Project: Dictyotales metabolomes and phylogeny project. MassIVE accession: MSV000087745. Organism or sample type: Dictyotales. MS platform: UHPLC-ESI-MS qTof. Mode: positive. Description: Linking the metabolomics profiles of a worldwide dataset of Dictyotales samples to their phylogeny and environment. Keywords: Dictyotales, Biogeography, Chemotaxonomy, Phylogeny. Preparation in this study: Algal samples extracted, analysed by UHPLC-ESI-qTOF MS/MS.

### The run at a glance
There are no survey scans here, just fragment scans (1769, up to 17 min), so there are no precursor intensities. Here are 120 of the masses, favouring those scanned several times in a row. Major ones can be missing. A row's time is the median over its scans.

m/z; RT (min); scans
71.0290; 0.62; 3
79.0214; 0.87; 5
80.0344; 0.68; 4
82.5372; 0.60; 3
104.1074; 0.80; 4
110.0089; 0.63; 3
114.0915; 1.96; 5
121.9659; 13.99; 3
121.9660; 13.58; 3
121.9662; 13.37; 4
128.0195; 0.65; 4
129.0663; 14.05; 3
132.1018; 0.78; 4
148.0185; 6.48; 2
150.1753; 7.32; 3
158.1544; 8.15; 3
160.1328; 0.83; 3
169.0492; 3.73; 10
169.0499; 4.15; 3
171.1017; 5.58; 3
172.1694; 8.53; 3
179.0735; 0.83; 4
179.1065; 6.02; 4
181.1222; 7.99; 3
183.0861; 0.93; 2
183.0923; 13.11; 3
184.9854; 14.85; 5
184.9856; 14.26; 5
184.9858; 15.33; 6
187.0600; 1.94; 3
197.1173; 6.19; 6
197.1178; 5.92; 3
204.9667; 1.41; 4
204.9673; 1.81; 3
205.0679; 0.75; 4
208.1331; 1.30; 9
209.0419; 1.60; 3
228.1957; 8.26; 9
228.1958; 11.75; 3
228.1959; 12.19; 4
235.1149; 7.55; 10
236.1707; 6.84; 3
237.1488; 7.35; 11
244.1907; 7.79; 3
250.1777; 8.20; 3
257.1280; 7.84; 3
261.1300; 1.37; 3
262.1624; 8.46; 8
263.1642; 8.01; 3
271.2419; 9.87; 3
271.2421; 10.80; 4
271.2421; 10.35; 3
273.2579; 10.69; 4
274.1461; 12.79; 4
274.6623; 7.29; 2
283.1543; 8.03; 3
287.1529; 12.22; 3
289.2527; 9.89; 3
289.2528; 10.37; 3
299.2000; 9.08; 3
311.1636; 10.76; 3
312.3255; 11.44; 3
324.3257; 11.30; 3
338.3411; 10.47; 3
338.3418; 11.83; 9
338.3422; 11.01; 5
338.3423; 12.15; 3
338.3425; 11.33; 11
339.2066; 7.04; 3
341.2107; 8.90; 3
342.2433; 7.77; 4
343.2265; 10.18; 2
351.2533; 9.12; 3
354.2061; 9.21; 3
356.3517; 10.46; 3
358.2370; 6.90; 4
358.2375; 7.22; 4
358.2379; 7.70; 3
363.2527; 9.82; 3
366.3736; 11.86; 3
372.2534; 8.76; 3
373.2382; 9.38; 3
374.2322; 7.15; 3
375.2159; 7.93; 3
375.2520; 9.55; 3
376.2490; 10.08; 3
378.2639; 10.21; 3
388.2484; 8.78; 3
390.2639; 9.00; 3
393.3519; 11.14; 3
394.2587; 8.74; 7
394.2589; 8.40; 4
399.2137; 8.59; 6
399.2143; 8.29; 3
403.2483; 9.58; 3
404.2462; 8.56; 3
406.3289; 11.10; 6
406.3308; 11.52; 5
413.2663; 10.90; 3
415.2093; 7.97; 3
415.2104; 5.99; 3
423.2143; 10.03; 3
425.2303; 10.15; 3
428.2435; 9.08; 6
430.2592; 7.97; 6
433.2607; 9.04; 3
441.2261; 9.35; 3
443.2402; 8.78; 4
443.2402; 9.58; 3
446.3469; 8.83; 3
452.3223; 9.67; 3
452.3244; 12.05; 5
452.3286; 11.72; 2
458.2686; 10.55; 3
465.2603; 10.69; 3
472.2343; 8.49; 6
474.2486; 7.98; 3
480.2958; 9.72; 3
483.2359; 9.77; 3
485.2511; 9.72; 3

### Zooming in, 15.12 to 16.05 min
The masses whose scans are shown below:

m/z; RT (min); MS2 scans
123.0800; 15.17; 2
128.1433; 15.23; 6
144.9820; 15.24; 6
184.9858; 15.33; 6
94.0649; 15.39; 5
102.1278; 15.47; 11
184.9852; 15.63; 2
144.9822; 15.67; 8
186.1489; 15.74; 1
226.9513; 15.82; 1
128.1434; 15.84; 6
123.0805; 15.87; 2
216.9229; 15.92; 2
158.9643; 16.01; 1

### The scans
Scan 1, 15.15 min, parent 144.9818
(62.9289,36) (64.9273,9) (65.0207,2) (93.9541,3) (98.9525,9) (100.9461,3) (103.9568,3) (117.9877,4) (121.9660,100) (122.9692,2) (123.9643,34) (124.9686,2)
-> Reads as inorganic or metal-containing ion. Estimated probability 0.80.

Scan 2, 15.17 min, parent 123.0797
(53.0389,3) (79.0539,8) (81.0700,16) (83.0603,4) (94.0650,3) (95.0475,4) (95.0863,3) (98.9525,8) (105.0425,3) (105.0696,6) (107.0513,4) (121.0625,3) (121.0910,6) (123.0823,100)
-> Precursor loses H2O to 105.0696, C2H4 to 95.0475, C2H2O to 81.0700. Small ions: 105.0696 C8H9+, 95.0863 C7H11+, 94.0650 C6H8N+, 83.0603 C4H7N2+, 81.0700 C6H9+, 79.0539 C6H7+, 53.0389 C4H5+. No formula scored well. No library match.

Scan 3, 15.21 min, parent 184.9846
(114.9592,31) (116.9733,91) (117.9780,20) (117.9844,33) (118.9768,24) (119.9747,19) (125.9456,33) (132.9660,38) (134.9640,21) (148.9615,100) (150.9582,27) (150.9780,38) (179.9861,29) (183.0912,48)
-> Reads as inorganic or metal-containing ion. Estimated probability 0.65.

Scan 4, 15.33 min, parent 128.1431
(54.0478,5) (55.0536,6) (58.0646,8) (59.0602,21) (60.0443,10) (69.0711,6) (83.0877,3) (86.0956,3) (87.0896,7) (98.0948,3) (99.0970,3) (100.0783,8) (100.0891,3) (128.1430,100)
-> The ion is C8H18N+. This scan alone may not settle the call.

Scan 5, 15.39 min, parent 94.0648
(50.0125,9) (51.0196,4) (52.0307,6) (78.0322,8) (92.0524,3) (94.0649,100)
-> The ion is C6H8N+.

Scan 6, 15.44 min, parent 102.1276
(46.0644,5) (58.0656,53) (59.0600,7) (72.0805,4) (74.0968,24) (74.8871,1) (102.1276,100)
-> [M+H]+ of C6H15N, probably Triethylamine, CCN(CC)CC. Estimated probability 0.82. Class: Organonitrogen compounds.
Ranked candidates for C6H15N [M+H]+: 82% Triethylamine, CCN(CC)CC; 18% none of these
Fragment ions: 46.0644 = C2H8N+ loss of C4H8; 58.0656 = C3H8N+ loss of C3H8; 72.0805 = C4H10N+ loss of C2H6; 74.0968 = C4H12N+ loss of C2H4; 102.1276 = precursor

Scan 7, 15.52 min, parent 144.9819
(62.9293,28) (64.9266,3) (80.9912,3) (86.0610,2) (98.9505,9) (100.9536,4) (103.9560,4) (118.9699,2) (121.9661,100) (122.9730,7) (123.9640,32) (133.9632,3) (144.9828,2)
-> Reads as inorganic or metal-containing ion. Estimated probability 0.80.

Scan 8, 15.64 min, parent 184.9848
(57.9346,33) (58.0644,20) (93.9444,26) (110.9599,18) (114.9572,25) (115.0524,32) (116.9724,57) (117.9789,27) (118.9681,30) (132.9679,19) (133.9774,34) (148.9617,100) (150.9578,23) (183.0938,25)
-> Reads as inorganic or metal-containing ion. Estimated probability 0.65.

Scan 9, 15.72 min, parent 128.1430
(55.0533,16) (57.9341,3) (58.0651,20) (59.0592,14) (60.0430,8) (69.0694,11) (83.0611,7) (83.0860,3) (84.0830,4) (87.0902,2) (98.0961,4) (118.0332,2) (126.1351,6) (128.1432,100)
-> Ion C8H18N+, likely [M+H]+ of C8H17N; structure open. This scan alone may not settle the call. Estimated probability 0.89.
Fragment ions: 55.0533 = C4H7+ loss of C4H11N; 58.0651 = C3H8N+ loss of C5H10; 69.0694 = C5H9+ loss of C3H9N; 83.0860 = C6H11+ loss of C2H7N; 98.0961 = C6H12N+ loss of C2H6; 128.1432 = precursor

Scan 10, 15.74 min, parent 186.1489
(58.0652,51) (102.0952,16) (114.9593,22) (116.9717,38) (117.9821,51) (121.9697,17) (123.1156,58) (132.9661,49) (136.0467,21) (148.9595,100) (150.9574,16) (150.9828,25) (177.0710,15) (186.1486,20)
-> Best ion formula, uncertain: C10H20NO2+. Some main peaks are unassigned, so the spectrum may be mixed.

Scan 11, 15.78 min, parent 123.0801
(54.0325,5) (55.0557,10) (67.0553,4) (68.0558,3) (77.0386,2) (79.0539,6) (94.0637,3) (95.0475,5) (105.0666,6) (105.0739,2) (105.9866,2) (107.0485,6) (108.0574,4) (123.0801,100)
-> The ion is C8H11O+. This scan alone may not settle the call.

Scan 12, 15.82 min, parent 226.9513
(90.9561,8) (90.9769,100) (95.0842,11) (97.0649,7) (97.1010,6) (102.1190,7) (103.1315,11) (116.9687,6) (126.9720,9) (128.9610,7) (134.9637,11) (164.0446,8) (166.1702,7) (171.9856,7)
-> No formula scored well. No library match.

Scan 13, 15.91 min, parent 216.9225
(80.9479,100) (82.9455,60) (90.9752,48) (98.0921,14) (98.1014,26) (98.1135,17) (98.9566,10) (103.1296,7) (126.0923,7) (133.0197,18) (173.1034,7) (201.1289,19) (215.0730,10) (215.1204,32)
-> Probably not a sample metabolite as such: salt cluster ion, C2O2ClF3Na3+. This scan alone may not settle the call. Estimated probability 0.95.

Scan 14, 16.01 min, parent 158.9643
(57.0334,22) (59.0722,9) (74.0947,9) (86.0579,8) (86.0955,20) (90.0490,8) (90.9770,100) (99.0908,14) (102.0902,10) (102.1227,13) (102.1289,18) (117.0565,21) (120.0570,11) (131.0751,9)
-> Reads as salt cluster ion. This scan alone may not settle the call. Estimated probability 0.74.

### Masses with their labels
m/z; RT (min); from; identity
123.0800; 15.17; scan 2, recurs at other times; unknown (perhaps background, or a peak's tail)
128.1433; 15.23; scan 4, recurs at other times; probably C8H18N+ (perhaps background, or a peak's tail)
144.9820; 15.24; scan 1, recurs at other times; probably an inorganic or metal-containing ion (perhaps background, or a peak's tail)
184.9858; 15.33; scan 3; probably an inorganic or metal-containing ion
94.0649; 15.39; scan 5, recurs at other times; probably C6H8N+ (perhaps background, or a peak's tail)
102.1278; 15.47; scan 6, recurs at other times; likely Triethylamine, C6H15N [M+H]+, usually a lab contaminant (perhaps background, or a peak's tail)
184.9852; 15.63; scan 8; probably an inorganic or metal-containing ion
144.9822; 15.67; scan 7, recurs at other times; probably an inorganic or metal-containing ion (perhaps background, or a peak's tail)
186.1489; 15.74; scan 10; tentatively C10H20NO2+ (the spectrum may be mixed)
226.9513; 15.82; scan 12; unknown
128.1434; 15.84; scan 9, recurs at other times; probably C8H17N [M+H]+ (perhaps background, or a peak's tail)
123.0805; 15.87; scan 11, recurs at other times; probably C8H11O+ (perhaps background, or a peak's tail)
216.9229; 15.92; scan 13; probably a salt cluster ion
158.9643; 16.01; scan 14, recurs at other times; probably a salt cluster ion (perhaps background, or a peak's tail)